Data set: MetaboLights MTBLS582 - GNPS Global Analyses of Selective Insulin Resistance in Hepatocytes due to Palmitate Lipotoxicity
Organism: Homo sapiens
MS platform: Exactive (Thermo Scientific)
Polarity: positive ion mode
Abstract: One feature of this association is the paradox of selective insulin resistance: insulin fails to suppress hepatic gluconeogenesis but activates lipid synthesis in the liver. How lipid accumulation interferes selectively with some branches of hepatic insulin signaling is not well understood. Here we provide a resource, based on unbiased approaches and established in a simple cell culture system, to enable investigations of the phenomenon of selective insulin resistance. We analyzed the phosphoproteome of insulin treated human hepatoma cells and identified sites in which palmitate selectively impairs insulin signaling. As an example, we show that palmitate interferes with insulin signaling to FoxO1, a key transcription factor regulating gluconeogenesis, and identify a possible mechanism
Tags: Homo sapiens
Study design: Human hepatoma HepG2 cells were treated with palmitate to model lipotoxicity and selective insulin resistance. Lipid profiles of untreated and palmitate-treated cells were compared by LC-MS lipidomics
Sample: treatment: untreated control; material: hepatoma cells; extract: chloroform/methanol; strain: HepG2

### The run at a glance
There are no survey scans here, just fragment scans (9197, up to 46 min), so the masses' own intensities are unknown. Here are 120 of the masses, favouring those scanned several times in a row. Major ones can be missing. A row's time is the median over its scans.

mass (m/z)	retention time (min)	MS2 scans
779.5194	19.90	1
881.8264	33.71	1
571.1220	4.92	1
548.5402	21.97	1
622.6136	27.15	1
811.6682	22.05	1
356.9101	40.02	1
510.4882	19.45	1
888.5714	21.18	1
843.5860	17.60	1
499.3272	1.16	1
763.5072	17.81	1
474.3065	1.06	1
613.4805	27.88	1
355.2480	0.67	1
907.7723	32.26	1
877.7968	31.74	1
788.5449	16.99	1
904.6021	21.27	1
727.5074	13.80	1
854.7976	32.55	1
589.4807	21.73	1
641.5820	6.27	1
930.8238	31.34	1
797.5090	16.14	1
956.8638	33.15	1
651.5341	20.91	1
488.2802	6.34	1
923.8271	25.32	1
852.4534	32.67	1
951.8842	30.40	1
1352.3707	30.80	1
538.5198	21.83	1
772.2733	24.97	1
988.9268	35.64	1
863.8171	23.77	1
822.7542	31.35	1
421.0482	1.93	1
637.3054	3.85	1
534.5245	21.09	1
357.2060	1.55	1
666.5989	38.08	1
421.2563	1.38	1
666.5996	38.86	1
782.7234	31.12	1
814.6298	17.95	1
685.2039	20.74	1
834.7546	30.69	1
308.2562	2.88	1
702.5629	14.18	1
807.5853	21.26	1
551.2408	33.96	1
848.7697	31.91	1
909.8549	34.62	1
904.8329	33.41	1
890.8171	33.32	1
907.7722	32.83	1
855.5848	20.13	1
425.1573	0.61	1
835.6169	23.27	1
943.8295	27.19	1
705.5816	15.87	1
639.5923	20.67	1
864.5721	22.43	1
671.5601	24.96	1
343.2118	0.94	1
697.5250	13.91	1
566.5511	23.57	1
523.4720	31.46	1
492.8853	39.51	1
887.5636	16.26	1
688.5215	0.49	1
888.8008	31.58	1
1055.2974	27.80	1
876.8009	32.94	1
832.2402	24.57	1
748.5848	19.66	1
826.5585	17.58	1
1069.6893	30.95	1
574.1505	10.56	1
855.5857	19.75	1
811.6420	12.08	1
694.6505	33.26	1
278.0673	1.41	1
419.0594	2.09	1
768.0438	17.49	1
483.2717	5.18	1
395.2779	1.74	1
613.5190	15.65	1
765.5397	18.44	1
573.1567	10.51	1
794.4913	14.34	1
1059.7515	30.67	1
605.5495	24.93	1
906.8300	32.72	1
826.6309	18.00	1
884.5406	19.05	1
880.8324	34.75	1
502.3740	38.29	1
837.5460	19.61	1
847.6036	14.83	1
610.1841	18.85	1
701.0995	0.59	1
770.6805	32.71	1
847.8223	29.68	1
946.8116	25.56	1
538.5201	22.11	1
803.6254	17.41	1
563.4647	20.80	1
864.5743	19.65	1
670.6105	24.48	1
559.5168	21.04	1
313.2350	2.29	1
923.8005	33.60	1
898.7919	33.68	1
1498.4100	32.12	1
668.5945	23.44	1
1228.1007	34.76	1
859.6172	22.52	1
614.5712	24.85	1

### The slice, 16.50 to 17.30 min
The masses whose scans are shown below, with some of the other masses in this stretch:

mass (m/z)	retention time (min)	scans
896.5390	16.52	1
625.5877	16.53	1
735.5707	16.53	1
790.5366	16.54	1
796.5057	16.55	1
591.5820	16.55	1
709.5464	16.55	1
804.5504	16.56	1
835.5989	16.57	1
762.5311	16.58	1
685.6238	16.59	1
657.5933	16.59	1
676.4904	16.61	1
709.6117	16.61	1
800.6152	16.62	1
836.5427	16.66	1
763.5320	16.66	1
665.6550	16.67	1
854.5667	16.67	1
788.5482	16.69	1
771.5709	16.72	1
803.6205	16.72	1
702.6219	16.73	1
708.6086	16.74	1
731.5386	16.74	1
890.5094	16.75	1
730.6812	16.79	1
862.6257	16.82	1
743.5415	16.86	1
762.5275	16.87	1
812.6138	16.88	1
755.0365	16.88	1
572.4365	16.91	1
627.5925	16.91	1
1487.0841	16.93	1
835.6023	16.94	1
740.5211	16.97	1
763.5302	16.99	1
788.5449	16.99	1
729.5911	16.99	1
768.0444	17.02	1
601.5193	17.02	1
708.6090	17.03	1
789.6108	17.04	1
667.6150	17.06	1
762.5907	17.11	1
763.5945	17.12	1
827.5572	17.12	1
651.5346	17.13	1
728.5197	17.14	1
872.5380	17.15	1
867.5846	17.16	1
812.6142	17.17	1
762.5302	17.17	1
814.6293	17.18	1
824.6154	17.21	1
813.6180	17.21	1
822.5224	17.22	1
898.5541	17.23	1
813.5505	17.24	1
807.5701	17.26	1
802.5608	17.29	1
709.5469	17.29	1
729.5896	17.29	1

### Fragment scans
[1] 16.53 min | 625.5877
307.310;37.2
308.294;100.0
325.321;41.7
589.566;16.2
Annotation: Ion formula probably C38H77N2O4+. Another ion of the same compound would help confirm this.

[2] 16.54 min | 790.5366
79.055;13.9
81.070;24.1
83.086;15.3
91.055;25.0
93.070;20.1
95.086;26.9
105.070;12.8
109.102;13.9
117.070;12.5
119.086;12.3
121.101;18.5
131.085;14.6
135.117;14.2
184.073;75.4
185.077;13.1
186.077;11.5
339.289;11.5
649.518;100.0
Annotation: Assigned product ions: 184.073 C5H15NO4P+, 95.086 C7H11+, 91.055 C7H7+. Composition C45H77NO8P+; not identified further. Estimated probability 1.00.

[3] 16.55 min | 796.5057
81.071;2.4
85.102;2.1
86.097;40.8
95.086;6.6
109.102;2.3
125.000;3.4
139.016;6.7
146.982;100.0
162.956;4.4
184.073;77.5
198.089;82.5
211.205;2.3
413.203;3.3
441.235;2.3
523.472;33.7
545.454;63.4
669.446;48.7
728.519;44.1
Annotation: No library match. No formula scored well. Low-mass fragments fit 95.086 C7H11+, 86.097 C5H12N+.

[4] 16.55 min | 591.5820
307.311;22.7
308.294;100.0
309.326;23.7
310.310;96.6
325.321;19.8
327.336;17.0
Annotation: C38H75N2O2+; most likely C38H74N2O2 as [M+H]+. No structure assigned.

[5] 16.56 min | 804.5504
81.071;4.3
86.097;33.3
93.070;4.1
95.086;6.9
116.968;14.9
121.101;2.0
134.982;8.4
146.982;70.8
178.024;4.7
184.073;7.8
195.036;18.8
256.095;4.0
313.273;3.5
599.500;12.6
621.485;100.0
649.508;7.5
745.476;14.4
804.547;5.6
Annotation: Peaks explained: 178.024 C3H10NNaO4P+, 146.982 C2H5NaO4P+, 134.982 CH5NaO4P+, 95.086 C7H11+, 86.097 C5H12N+, 81.071 C6H9+. Composition C44H80NNaO8P+; not identified further.

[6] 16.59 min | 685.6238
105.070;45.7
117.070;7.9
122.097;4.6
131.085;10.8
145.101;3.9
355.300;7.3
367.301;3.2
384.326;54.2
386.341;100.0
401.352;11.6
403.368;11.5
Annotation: Assigned product ions: 355.300 C25H39O+, 131.085 C10H11+, 117.070 C9H9+, 105.070 C8H9+. Ion formula probably C44H81N2O3+.

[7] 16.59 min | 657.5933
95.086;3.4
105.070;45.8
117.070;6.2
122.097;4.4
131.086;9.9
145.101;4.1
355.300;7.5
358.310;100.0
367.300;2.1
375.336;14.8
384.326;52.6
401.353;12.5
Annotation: Assigned ions: 355.300 C25H39O+, 131.086 C10H11+, 105.070 C8H9+. Ion formula probably C42H77N2O3+.

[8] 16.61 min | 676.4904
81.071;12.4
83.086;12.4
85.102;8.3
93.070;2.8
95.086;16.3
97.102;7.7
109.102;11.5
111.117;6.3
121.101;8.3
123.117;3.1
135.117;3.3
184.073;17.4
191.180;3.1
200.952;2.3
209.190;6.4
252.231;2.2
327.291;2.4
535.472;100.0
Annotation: Fragments: 184.073 C5H15NO4P+, 109.102 C8H13+, 95.086 C7H11+, 85.102 C6H13+, 83.086 C6H11+, 81.071 C6H9+. Composition C36H71NO8P+; not identified further.

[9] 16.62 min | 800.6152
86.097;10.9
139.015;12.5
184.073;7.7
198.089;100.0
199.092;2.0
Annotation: [M]+ of C45H87NO8P; a weak lead is CCCCCCCCC=CCCCCCCCC(=O)OCC(COP(=O)(OC)OCC[N+](C)(C)C)OC(=O)CCCCCCCC=CCCCCCCCC or something close to it. Estimated probability 0.59.

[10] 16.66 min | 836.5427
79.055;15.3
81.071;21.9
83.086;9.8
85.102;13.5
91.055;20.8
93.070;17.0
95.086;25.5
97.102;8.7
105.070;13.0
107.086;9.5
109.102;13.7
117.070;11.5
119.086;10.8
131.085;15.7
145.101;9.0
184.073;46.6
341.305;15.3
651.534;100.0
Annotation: Peaks explained: 184.073 C5H15NO4P+, 95.086 C7H11+, 91.055 C7H7+, 81.071 C6H9+. Composition C46H79NO10P+; not identified further. Estimated probability 1.00.

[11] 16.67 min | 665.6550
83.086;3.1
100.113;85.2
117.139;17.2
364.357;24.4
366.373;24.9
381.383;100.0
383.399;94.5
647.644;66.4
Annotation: Peaks explained: 117.139 C6H17N2+, 100.113 C6H14N+. C42H85N2O3+; most likely C42H84N2O3 as [M+H]+. No structure assigned.

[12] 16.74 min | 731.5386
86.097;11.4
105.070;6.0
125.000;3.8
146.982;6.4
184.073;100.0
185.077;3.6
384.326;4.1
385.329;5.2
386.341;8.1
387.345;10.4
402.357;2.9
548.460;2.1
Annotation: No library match. No formula scored well. Low-mass fragments fit 105.070 C8H9+, 86.097 C5H12N+.

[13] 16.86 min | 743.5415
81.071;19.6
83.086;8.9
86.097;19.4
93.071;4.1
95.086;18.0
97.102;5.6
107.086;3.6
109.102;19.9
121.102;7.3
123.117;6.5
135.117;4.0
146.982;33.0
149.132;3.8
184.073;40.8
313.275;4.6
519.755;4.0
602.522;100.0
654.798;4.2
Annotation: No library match. No formula scored well. Low-mass fragments fit 109.102 C8H13+, 95.086 C7H11+, 86.097 C5H12N+, 83.086 C6H11+, 81.071 C6H9+.

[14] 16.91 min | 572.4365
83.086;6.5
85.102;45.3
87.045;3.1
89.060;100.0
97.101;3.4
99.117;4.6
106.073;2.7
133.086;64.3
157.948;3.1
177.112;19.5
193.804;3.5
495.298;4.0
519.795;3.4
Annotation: Assigned ions: 133.086 C6H13O3+, 89.060 C4H9O2+. [M+NH4]+ of C28H58O10; a weak lead is CCCCCCCCCCOCCOCCOCCOCCOCCOCCOCCOCCOCCO or something close to it. Estimated probability 0.52.
Ranked candidates for C28H58O10 [M+NH4]+:
- CCCCCCCCCCOCCOCCOCCOCCOCCOCCOCCOCCOCCO (32%)
- CC(C)CCCCCCCOCCOCCOCCOCCOCCOCCOCCOCCOCCO (4%)
- other (64%)

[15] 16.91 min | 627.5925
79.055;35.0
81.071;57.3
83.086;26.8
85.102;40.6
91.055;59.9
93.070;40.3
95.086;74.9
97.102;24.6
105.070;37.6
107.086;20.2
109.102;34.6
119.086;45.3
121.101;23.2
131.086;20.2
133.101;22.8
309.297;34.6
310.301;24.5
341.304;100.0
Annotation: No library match. No formula scored well. Low-mass fragments fit 119.086 C9H11+, 95.086 C7H11+, 91.055 C7H7+, 85.102 C6H13+, 81.071 C6H9+.

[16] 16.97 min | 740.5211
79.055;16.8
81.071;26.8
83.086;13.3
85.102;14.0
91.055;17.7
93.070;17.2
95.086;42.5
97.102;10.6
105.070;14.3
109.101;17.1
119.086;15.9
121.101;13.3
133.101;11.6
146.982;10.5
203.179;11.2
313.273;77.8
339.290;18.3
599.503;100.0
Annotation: Peaks explained: 339.290 C21H39O3+, 109.101 C8H13+, 95.086 C7H11+, 93.070 C7H9+, 91.055 C7H7+, 81.071 C6H9+. Composition C41H75NO8P+; not identified further. Estimated probability 1.00. Likely class: Glycerophospholipids.

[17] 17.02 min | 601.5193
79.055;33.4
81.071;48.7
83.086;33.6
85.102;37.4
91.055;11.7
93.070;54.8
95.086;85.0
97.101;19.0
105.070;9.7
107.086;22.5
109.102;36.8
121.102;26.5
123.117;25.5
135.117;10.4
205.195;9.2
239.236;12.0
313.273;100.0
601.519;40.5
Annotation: Assigned ions: 109.102 C8H13+, 95.086 C7H11+, 93.070 C7H9+, 85.102 C6H13+, 83.086 C6H11+, 81.071 C6H9+. Ion formula probably C39H69O4+. Estimated probability 0.78.

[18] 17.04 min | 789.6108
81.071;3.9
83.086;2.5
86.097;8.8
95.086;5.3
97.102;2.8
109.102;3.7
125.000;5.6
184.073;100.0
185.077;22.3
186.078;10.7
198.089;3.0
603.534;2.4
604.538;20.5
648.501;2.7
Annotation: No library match. No formula scored well. Low-mass fragments fit 95.086 C7H11+, 86.097 C5H12N+.

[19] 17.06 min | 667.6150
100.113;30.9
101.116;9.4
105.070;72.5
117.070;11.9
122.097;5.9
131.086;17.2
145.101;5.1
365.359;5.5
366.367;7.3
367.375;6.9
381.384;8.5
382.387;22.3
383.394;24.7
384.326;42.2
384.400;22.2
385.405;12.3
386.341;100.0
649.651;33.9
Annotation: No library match. No formula scored well. Low-mass fragments fit 131.086 C10H11+, 122.097 C8H12N+, 117.070 C9H9+, 105.070 C8H9+, 100.113 C6H14N+.

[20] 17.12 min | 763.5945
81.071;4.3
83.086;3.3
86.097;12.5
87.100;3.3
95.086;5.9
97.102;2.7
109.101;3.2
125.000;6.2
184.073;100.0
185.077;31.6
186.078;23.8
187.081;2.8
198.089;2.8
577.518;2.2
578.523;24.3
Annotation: Fragments: 184.073 C5H15NO4P+, 125.000 C2H6O4P+, 95.086 C7H11+, 86.097 C5H12N+. Ion formula probably C41H84N2O8P+. Estimated probability 0.68.

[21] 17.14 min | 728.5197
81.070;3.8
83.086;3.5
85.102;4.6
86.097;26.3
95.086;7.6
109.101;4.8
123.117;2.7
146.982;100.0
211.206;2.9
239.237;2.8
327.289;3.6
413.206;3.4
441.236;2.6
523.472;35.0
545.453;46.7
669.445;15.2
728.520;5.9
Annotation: Peaks explained: 523.472 C31H64NaO4+, 146.982 C2H5NaO4P+, 86.097 C5H12N+. C38H76NNaO8P+; most likely C38H76NO8P as [M+Na]+. No structure assigned. Estimated probability 0.92.

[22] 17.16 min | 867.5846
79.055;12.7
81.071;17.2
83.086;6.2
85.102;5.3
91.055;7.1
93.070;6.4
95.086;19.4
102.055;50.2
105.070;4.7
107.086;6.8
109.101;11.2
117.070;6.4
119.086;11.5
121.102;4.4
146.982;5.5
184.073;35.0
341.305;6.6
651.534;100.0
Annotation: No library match. No formula scored well. Low-mass fragments fit 119.086 C9H11+, 102.055 C4H8NO2+, 95.086 C7H11+, 81.071 C6H9+, 79.055 C6H7+.

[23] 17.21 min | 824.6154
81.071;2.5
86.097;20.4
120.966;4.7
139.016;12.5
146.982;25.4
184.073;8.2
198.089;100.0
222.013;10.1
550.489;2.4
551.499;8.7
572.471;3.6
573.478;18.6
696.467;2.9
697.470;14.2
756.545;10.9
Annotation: Peaks explained: 198.089 C6H17NO4P+, 139.016 C3H8O4P+, 86.097 C5H12N+. Ion formula probably C47H87NO8P+.

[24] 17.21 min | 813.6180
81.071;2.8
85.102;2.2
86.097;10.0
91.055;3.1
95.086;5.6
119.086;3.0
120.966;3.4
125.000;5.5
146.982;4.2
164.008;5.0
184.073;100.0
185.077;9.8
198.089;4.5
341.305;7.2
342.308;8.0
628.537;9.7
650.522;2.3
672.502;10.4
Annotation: A weak lead: PC 38:3, C46H86NO8P, [M+H]+. The selected precursor is its M+1 isotope peak. Estimated probability 0.68.

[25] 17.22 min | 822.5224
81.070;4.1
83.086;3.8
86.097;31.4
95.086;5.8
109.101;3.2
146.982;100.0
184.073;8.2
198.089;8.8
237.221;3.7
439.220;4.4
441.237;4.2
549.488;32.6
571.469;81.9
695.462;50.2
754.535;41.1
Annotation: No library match. No formula scored well. Low-mass fragments fit 95.086 C7H11+, 86.097 C5H12N+.

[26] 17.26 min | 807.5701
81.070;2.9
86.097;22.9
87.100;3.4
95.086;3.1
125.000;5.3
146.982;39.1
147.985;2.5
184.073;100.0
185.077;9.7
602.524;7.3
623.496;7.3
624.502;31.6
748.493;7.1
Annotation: A weak lead: PC 38:6, C46H80NO8P, [M+H]+. The selected precursor is its M+1 isotope peak. Estimated probability 0.67.

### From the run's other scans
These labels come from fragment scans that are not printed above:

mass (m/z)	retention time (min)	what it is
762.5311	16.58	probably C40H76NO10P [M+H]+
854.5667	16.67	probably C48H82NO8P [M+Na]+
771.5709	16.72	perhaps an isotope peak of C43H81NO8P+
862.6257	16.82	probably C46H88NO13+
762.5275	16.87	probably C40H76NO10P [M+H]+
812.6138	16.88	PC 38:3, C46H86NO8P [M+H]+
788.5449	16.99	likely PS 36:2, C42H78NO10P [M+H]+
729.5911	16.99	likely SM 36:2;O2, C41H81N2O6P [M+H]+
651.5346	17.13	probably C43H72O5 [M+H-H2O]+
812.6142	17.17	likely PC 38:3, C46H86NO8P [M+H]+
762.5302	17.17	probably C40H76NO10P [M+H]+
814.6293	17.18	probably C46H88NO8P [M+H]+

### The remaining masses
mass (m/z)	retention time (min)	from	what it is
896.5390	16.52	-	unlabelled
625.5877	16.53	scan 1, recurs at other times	tentatively C38H77N2O4+ (perhaps background, or a peak's tail)
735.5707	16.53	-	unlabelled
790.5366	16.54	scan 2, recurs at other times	C45H77NO8P+ (perhaps background, or a peak's tail)
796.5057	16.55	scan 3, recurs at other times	unlabelled (perhaps background, or a peak's tail)
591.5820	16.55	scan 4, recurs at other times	probably C38H74N2O2 [M+H]+ (perhaps background, or a peak's tail)
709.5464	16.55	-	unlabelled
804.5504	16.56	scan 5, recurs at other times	probably C44H80NNaO8P+ (perhaps background, or a peak's tail)
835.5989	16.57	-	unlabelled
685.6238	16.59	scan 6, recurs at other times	tentatively C44H81N2O3+ (perhaps background, or a peak's tail)
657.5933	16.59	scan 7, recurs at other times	tentatively C42H77N2O3+ (perhaps background, or a peak's tail)
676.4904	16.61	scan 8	probably C36H71NO8P+
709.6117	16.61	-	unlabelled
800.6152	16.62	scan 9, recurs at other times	tentatively CCCCCCCCC=CCCCCCCCC(=O)OCC(COP(=O)(OC)OCC[N+](C)(C)C)OC(=O)CCCCCCCC=CCCCCCCCC or an isomer, C45H87NO8P [M]+ (perhaps background, or a peak's tail)
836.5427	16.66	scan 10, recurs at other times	C46H79NO10P+ (perhaps background, or a peak's tail)
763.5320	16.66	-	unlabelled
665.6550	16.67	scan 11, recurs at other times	probably C42H84N2O3 [M+H]+ (perhaps background, or a peak's tail)
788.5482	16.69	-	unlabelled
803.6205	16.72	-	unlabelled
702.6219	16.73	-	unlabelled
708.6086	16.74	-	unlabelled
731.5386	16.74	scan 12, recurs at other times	unlabelled (perhaps background, or a peak's tail)
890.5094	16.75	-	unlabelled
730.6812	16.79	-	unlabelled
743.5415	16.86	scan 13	unlabelled
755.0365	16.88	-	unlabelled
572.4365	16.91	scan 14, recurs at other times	tentatively CCCCCCCCCCOCCOCCOCCOCCOCCOCCOCCOCCOCCO or an isomer, C28H58O10 [M+NH4]+, usually a lab contaminant (perhaps background, or a peak's tail)
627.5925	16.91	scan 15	unlabelled
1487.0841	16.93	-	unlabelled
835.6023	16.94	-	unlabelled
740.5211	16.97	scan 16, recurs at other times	C41H75NO8P+ (perhaps background, or a peak's tail)
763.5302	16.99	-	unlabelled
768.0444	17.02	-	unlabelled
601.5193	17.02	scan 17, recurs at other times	tentatively C39H69O4+ (perhaps background, or a peak's tail)
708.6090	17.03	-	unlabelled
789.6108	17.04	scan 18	unlabelled
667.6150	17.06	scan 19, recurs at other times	unlabelled (perhaps background, or a peak's tail)
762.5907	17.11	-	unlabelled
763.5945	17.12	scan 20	tentatively C41H84N2O8P+
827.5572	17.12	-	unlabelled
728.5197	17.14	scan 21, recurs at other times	probably C38H76NO8P [M+Na]+ (perhaps background, or a peak's tail)
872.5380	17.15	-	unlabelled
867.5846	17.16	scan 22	unlabelled
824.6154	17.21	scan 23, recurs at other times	tentatively C47H87NO8P+ (perhaps background, or a peak's tail)
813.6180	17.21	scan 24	perhaps an isotope peak of C46H87NO8P+
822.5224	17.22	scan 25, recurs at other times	unlabelled (perhaps background, or a peak's tail)
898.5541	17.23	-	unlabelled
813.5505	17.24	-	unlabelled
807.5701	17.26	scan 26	perhaps an isotope peak of C46H81NO8P+
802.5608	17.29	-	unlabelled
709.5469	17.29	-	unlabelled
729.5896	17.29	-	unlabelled